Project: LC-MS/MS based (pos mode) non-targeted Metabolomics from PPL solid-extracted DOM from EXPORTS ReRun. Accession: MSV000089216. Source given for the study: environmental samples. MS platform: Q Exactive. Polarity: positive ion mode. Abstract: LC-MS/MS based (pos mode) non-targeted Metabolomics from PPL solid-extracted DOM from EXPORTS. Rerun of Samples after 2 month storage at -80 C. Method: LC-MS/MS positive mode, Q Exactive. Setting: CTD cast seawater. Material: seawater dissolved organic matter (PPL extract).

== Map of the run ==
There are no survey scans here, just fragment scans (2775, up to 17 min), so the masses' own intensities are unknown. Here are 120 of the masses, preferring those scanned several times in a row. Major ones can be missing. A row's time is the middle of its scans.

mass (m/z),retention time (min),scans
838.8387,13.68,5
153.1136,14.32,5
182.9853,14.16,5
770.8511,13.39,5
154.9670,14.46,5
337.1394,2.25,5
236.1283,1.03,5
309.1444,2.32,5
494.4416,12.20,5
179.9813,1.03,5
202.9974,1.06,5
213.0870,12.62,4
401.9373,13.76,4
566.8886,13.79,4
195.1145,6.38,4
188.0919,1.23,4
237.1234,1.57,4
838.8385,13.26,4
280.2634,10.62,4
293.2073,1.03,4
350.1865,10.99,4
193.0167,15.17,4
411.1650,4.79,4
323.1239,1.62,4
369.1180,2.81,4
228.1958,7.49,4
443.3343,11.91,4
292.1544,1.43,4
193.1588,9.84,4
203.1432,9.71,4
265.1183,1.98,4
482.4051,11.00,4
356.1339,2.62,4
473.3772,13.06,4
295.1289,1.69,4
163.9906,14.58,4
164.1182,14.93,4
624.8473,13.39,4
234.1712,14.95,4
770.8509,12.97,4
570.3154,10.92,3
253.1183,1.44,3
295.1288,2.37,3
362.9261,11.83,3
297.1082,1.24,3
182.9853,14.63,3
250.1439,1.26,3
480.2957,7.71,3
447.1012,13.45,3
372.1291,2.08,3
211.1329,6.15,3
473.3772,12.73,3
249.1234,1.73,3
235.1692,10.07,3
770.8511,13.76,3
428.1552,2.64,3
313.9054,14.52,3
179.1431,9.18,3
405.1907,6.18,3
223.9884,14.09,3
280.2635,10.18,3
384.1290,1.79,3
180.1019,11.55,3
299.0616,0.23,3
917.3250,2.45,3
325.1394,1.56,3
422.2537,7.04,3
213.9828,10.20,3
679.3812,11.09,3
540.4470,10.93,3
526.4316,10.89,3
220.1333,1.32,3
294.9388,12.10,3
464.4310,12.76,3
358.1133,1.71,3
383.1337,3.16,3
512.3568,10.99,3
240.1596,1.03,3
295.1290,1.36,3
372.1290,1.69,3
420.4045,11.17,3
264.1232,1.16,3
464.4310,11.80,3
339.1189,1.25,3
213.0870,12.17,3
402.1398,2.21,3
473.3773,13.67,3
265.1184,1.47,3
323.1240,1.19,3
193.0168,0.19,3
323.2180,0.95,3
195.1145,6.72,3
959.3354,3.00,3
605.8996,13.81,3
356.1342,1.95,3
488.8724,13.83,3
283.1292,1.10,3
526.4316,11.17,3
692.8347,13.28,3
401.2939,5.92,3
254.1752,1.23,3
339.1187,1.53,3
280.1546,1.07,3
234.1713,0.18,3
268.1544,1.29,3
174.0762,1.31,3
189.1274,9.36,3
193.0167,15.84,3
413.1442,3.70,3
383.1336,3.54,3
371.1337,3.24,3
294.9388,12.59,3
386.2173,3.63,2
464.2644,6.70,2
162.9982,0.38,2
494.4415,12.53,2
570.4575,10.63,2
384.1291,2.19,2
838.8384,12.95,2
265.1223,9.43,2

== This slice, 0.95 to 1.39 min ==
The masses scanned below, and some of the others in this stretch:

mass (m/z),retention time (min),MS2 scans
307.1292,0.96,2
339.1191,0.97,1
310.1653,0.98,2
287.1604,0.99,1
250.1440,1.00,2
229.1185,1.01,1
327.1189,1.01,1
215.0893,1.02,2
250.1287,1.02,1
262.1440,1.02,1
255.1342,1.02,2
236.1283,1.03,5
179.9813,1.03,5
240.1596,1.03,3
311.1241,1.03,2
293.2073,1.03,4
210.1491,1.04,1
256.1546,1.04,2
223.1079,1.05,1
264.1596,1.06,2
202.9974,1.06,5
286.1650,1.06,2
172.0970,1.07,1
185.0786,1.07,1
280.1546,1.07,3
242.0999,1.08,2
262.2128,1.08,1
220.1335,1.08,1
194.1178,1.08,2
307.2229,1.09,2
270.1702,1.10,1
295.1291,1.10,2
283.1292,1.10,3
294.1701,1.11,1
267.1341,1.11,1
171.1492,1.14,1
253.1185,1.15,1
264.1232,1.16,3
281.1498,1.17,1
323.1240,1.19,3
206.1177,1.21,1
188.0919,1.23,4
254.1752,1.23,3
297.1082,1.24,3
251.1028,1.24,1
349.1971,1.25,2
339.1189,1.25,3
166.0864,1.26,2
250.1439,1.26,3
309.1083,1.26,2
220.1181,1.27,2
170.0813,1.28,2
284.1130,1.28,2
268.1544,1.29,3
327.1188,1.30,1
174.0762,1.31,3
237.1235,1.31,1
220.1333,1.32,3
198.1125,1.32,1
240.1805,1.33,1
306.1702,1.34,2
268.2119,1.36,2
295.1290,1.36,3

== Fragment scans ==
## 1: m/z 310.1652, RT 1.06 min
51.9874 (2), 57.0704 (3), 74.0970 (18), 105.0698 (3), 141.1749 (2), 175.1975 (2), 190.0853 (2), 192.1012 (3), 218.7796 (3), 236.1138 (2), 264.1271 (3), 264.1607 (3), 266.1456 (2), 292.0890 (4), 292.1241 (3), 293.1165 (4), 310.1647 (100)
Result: Tentative composition C16H24NO5+. A better scan would help confirm this.

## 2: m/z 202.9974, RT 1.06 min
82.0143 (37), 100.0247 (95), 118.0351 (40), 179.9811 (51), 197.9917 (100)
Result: Likely magnesium adduct ion: MgC4H7N2O4S+.

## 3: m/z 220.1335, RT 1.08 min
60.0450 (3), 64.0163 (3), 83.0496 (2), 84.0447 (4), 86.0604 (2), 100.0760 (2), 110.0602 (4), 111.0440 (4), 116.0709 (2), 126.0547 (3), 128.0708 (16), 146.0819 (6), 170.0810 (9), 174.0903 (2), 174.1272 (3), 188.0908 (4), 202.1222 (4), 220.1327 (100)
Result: Likely formula C13H17NO2 ([M+H]+, ion C13H18NO2+).
Peak assignments:
- m/z 60.0450 C2H6NO+ loss of C11H12O
- m/z 83.0496 C5H7O+ loss of C8H11NO
- m/z 84.0447 C4H6NO+ loss of C9H12O
- m/z 86.0604 C4H8NO+ loss of C9H10O
- m/z 100.0760 C5H10NO+ loss of C8H8O
- m/z 110.0602 C6H8NO+ loss of C7H10O
- m/z 111.0440 C6H7O2+ loss of C7H11N
- m/z 116.0709 C5H10NO2+ loss of C8H8
- m/z 126.0547 C6H8NO2+ loss of C7H10
- m/z 128.0708 C6H10NO2+ loss of C7H8
- m/z 174.1272 C12H16N+ loss of CH2O2
- m/z 202.1222 C13H16NO+ loss of H2O
- m/z 220.1327 C13H18NO2+ precursor

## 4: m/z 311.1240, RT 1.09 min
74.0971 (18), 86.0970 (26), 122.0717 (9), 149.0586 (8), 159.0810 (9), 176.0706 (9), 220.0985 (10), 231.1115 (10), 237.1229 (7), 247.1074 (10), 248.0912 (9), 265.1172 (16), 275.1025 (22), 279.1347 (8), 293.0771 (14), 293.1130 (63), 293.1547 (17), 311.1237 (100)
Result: Likely formula C14H18N2O6 ([M+H]+, ion C14H19N2O6+). Likely class: Carboxylic acids and derivatives.
Peak assignments:
- m/z 74.0971 C4H12N+
- m/z 86.0970 C5H12N+
- m/z 159.0810 C11H11O+ loss of C3H8N2O5
- m/z 176.0706 C10H10NO2+ loss of C4H9NO4
- m/z 247.1074 C13H15N2O3+ loss of CH2O2 + H2O
- m/z 275.1025 C14H15N2O4+ loss of 2 H2O
- m/z 293.1130 C14H17N2O5+ loss of H2O
- m/z 311.1237 C14H19N2O6+ precursor

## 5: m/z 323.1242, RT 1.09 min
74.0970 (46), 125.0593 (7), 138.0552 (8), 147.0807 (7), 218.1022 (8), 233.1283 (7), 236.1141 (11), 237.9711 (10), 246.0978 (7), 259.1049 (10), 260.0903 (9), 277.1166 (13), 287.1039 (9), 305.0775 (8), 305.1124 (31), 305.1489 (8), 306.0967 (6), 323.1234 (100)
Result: Likely formula C15H18N2O6 ([M+H]+, ion C15H19N2O6+). A better scan would help confirm this.
Peak assignments:
- m/z 74.0970 C4H12N+
- m/z 125.0593 C7H9O2+ loss of C8H10N2O4
- m/z 138.0552 C7H8NO2+ loss of C8H11NO4
- m/z 147.0807 C10H11O+ loss of C5H8N2O5
- m/z 218.1022 C9H16NO5+ loss of C6H3NO
- m/z 233.1283 C13H17N2O2+ loss of C2H2O4
- m/z 246.0978 C10H16NO6+ loss of C5H3N
- m/z 259.1049 C11H17NO6+•
- m/z 287.1039 C15H15N2O4+ loss of 2 H2O
- m/z 323.1234 C15H19N2O6+ precursor

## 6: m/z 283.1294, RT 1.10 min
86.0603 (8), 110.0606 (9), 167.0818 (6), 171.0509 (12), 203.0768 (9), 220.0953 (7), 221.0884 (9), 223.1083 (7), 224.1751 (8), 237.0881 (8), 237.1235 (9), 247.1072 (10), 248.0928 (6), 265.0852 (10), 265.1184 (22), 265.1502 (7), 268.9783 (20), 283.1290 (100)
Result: Tentative composition C13H19N2O5+. A better scan would help confirm this.

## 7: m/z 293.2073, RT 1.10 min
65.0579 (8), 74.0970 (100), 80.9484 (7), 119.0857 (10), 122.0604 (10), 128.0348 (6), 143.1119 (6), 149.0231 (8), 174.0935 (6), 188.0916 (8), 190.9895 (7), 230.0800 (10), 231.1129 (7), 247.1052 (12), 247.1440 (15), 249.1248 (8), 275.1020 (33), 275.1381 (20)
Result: Tentative composition C13H29N2O5+. Another ion of the same compound would help confirm this.
Peak assignments:
- m/z 74.0970 C4H12N+
- m/z 119.0857 C9H11+
- m/z 122.0604 C7H8NO+
- m/z 128.0348 C5H6NO3+

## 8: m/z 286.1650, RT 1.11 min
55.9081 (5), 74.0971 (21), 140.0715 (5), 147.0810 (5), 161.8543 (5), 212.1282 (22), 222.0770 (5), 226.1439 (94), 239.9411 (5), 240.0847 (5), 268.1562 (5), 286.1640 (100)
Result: Tentative composition C14H24NO5+.
Ranked candidates for C14H23NO5 [M+H]+:
- CCOC(=O)C1CC2CC(O)CCC2CN1C(=O)OC: 31%
- CC(C)C(NC(=O)CC1(CC(=O)O)CCCC1)C(=O)O: 4%
- other: 65%
Peak assignments:
- m/z 74.0971 C4H12N+
- m/z 140.0715 C7H10NO2+ loss of C7H14O3
- m/z 147.0810 C10H11O+
- m/z 212.1282 C11H18NO3+ loss of C3H6O2
- m/z 226.1439 C12H20NO3+ loss of C2H4O2
- m/z 286.1640 C14H24NO5+ precursor

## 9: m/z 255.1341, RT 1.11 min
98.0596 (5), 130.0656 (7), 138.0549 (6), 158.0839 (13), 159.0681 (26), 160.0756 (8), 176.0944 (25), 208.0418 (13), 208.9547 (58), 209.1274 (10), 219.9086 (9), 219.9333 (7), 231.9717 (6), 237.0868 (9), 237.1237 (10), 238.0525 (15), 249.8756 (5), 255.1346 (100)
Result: Tentative composition C12H19N2O4+. A better scan would help confirm this.

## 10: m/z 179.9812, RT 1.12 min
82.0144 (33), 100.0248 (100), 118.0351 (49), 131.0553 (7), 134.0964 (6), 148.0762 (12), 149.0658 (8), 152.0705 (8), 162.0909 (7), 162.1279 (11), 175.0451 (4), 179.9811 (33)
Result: Neutral losses: SO3 to 100.0248. No formula scored well. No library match.

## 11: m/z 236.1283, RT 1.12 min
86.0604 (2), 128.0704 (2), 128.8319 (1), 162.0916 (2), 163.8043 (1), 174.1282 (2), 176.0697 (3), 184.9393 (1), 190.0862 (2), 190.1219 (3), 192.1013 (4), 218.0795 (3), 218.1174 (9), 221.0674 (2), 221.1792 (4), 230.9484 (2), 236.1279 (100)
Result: The ion is C13H18NO3+.

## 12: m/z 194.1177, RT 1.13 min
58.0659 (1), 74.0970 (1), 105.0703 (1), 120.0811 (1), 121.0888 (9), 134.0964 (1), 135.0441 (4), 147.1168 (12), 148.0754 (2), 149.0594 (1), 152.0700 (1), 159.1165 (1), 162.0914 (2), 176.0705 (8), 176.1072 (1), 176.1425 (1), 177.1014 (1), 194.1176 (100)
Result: The ion is C11H16NO2+.

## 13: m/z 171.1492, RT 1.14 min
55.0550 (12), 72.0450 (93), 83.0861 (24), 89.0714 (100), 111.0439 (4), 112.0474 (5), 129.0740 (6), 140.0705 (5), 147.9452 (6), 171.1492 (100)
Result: Likely formula C9H18N2O ([M+H]+, ion C9H19N2O+).
Ranked candidates for C9H18N2O [M+H]+:
- 3-Cyclohexyl-1,1-dimethylurea, CN(C)C(=O)NC1CCCCC1: 14%
- other: 86%
Peak assignments:
- m/z 55.0550 C4H7+ loss of C5H12N2O
- m/z 72.0450 C3H6NO+ loss of C6H13N
- m/z 83.0861 C6H11+ loss of C3H8N2O
- m/z 89.0714 C3H9N2O+ loss of C6H10
- m/z 171.1492 C9H19N2O+ precursor

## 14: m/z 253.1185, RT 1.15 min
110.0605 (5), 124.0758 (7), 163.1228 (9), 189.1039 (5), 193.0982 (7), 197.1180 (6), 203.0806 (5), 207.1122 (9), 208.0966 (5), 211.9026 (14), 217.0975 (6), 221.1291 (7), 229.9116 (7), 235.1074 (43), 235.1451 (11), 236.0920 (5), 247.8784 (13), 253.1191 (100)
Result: Likely formula C12H16N2O4 ([M+H]+, ion C12H17N2O4+).
Ranked candidates for C12H16N2O4 [M+H]+:
- 3-ethyl-2,5-pyrazinedipropanoic acid, CCc1nc(CCC(=O)O)cnc1CCC(=O)O: 20%
- other: 80%
Peak assignments:
- m/z 110.0605 C6H8NO+ loss of C6H9NO3
- m/z 124.0758 C7H10NO+ loss of C5H7NO3
- m/z 163.1228 C10H15N2+ loss of C2H2O4
- m/z 193.0982 C10H13N2O2+ loss of C2H4O2
- m/z 197.1180 C11H17O3+ loss of CN2O
- m/z 208.0966 C11H14NO3+ loss of CH3NO
- m/z 217.0975 C12H13N2O2+ loss of 2 H2O
- m/z 235.1074 C12H15N2O3+ loss of H2O
- m/z 236.0920 C12H14NO4+ loss of NH3
- m/z 253.1191 C12H17N2O4+ precursor

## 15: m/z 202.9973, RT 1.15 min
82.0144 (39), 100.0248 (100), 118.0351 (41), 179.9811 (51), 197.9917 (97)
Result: Likely magnesium adduct ion: MgC4H7N2O4S+.

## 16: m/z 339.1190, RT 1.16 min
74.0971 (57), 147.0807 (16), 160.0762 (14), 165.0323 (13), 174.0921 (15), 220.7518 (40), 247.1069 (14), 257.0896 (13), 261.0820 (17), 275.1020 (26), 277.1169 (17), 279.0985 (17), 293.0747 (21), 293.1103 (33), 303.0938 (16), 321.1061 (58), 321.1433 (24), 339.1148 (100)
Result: Tentative composition C15H19N2O7+. A better scan would help confirm this.

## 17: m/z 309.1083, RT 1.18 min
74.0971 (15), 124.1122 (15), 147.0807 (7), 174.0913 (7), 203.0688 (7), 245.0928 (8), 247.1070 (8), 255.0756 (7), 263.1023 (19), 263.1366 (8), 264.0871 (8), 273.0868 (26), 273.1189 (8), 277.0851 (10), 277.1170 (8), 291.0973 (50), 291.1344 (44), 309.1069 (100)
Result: Neutral losses: 2 H2O to 273.0868, CH3NO to 264.0871, CH2O2 + H2O to 245.0928. Fragments with one fitting formula: 174.0913 C11H12NO+, 124.1122 C8H14N+. No formula scored well. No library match.

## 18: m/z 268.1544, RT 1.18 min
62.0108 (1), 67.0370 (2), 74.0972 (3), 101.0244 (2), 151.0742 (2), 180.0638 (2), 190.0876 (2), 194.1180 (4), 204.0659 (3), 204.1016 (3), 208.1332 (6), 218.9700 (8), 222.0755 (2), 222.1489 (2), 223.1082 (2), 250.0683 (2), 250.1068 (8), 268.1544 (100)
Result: The ion is C14H22NO4+. A better scan would help confirm this.

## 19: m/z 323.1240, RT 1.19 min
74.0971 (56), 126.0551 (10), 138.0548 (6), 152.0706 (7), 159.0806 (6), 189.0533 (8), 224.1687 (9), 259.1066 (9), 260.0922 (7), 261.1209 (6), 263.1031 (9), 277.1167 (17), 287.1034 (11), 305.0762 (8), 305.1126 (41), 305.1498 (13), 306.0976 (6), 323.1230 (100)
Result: Tentative composition C15H19N2O6+.
Peak assignments:
- m/z 74.0971 C4H12N+
- m/z 126.0551 C6H8NO2+ loss of C9H11NO4
- m/z 138.0548 C7H8NO2+ loss of C8H11NO4
- m/z 152.0706 C8H10NO2+ loss of C7H9NO4
- m/z 159.0806 C11H11O+ loss of C4H8N2O5
- m/z 259.1066 C11H17NO6+•
- m/z 260.0922 C14H14NO4+ loss of CH5NO2
- m/z 263.1031 C13H15N2O4+ loss of C2H4O2
- m/z 287.1034 C15H15N2O4+ loss of 2 H2O
- m/z 306.0976 C15H16NO6+ loss of NH3
- m/z 323.1230 C15H19N2O6+ precursor

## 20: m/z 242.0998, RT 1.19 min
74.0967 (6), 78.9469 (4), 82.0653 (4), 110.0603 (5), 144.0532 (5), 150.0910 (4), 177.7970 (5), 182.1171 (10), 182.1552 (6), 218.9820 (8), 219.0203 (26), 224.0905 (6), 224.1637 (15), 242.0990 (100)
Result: Neutral losses: H2O to 224.0905. Fragments with one fitting formula: 82.0653 C5H8N+, 74.0967 C4H12N+. No formula scored well. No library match.

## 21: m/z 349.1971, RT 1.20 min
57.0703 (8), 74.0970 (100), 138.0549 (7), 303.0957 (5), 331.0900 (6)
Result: Formula candidates: C15H29N2O7+, score 0.63. If C15H29N2O7+: assigned ions: 138.0549 C7H8NO2+, 74.0970 C4H12N+, 57.0703 C4H9+. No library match.

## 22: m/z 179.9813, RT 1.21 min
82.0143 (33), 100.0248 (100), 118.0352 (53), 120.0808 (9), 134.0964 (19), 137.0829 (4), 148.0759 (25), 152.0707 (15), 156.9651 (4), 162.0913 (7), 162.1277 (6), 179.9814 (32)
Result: Neutral losses: SO3 to 100.0248. No formula scored well. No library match.

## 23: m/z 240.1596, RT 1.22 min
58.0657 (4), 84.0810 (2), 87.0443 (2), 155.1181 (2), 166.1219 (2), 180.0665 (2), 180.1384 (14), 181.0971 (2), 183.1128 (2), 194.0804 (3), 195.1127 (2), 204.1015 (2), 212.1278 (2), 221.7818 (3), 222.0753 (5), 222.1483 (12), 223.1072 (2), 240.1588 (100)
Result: The ion is C13H22NO3+. A better scan would help confirm this.

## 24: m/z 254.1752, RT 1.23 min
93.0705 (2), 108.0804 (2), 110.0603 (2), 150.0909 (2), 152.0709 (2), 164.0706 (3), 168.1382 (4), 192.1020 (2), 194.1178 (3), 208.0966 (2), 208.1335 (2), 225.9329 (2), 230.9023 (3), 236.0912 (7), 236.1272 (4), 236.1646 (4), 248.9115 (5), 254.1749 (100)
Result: Tentative composition C14H24NO3+. A better scan would help confirm this.

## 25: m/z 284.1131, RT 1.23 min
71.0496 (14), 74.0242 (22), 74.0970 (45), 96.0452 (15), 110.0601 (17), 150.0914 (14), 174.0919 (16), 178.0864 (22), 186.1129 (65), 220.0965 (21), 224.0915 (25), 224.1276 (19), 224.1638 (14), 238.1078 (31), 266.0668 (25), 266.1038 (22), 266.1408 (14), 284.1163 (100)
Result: Likely formula C13H17NO6 ([M+H]+, ion C13H18NO6+).
Ranked candidates for C13H17NO6 [M+H]+:
- CC(O)C(NC(Cc1ccc(O)cc1)C(=O)O)C(=O)O: 20%
- COc1ncc(C)cc1CCC(O)(CC(=O)O)C(=O)O: 9%
- O=C(O)CC12OC3C=CCCOC3C1CNC2C(=O)O: 3%
- other: 68%
Peak assignments:
- m/z 71.0496 C4H7O+
- m/z 74.0242 C2H4NO2+
- m/z 74.0970 C4H12N+
- m/z 96.0452 C5H6NO+ loss of C8H12O5
- m/z 110.0601 C6H8NO+ loss of C7H10O5
- m/z 150.0914 C9H12NO+ loss of C4H6O5
- m/z 174.0919 C11H12NO+ loss of C2H6O5
- m/z 178.0864 C10H12NO2+ loss of C3H6O4
- m/z 186.1129 C9H16NO3+ loss of C4H2O3
- m/z 220.0965 C12H14NO3+ loss of CH2O2 + H2O
- m/z 224.0915 C11H14NO4+ loss of C2H4O2
- m/z 238.1078 C12H16NO4+ loss of CH2O2
- m/z 266.1038 C13H16NO5+ loss of H2O
- m/z 284.1163 C13H18NO6+ precursor

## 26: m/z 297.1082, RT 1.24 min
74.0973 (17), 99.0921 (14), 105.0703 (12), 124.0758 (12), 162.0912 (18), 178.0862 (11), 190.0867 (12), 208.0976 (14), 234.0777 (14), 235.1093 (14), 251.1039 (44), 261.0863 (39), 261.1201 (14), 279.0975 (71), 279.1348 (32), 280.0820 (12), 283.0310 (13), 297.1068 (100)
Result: Neutral losses: NH3 to 280.0820, H2O to 279.0975, CH2O2 to 251.1039. Fragments with one fitting formula: 124.0758 C7H10NO+, 105.0703 C8H9+, 99.0921 C5H11N2+. No formula scored well. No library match.

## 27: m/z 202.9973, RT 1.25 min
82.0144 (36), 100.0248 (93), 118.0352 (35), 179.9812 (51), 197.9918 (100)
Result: Likely magnesium adduct ion: MgC4H7N2O4S+.

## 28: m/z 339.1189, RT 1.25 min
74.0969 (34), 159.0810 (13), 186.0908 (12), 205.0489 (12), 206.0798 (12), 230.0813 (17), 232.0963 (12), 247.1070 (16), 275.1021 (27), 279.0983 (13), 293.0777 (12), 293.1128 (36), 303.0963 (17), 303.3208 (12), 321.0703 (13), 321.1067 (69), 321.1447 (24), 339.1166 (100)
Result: Neutral losses: C2H6O to 293.0777, C2H4O2 to 279.0983. Fragments with one fitting formula: 74.0969 C4H12N+. No formula scored well. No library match.

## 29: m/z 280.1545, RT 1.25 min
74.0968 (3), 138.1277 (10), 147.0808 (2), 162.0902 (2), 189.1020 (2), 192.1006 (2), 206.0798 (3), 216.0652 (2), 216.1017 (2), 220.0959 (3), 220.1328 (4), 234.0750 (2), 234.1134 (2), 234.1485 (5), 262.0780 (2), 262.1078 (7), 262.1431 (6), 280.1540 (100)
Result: The ion is C15H22NO4+.

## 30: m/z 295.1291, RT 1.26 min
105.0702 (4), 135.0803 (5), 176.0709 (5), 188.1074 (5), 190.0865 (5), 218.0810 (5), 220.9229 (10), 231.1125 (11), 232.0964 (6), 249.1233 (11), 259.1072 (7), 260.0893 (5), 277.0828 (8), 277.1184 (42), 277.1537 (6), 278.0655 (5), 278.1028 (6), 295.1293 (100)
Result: Likely formula C14H18N2O5 ([M+H]+, ion C14H19N2O5+).
Ranked candidates for C14H18N2O5 [M+H]+:
- Aspartame, COC(=O)C(Cc1ccccc1)NC(=O)C(N)CC(=O)O: 12%
- other: 88%
Peak assignments:
- m/z 105.0702 C8H9+ loss of C6H10N2O5
- m/z 135.0803 C9H11O+ loss of C5H8N2O4
- m/z 176.0709 C10H10NO2+ loss of C4H9NO3
- m/z 188.1074 C12H14NO+ loss of C2H5NO4
- m/z 190.0865 C11H12NO2+ loss of C3H7NO3
- m/z 218.0810 C12H12NO3+ loss of C2H7NO2
- m/z 231.1125 C13H15N2O2+ loss of CH2O2 + H2O
- m/z 249.1233 C13H17N2O3+ loss of CH2O2
- m/z 277.1184 C14H17N2O4+ loss of H2O
- m/z 278.1028 C14H16NO5+ loss of NH3
- m/z 295.1293 C14H19N2O5+ precursor

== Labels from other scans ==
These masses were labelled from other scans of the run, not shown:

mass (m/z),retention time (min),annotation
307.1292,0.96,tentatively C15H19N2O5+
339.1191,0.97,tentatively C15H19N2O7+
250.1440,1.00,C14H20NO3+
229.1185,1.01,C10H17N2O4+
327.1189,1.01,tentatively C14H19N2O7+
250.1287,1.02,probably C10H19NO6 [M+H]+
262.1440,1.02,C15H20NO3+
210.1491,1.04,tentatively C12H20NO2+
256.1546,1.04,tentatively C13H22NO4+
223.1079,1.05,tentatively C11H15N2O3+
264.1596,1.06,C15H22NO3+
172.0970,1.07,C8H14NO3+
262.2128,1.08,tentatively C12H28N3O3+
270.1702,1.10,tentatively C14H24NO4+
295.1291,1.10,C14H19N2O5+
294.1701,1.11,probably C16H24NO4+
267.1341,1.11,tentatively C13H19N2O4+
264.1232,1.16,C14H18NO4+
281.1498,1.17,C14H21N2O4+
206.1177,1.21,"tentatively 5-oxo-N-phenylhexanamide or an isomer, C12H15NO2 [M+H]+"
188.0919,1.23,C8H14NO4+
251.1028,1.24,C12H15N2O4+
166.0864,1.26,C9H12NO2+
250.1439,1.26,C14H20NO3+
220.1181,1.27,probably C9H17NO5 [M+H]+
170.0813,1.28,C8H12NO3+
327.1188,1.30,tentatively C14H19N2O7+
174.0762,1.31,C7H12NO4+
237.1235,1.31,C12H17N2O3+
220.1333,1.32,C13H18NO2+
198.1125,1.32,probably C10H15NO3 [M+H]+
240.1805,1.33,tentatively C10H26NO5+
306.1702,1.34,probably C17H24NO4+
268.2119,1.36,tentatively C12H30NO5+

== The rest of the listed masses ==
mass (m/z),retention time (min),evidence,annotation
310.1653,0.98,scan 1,tentatively C16H24NO5+
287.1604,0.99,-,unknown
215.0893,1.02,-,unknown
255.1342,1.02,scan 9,tentatively C12H19N2O4+
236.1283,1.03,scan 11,probably C13H18NO3+
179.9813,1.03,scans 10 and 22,unknown
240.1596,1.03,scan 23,probably C13H22NO3+
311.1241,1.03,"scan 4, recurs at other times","probably C14H18N2O6 [M+H]+ (perhaps background, or a peak's tail)"
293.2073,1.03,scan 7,tentatively C13H29N2O5+
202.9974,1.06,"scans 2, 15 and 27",probably a magnesium adduct ion
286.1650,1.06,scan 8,tentatively C14H24NO5+
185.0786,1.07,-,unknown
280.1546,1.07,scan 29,probably C15H22NO4+
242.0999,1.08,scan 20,unknown
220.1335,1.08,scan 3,probably C13H17NO2 [M+H]+
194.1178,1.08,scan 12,probably C11H16NO2+
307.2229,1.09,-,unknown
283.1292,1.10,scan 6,tentatively C13H19N2O5+
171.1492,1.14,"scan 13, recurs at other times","probably C9H18N2O [M+H]+ (perhaps background, or a peak's tail)"
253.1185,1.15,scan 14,probably C12H16N2O4 [M+H]+
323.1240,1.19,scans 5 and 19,probably C15H18N2O6 [M+H]+
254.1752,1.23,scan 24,tentatively C14H24NO3+
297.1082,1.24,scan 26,unknown
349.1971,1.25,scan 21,unknown
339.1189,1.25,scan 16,tentatively C15H19N2O7+
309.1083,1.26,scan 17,unknown
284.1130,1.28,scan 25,probably C13H17NO6 [M+H]+
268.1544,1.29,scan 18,probably C14H22NO4+
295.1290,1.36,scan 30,probably C14H18N2O5 [M+H]+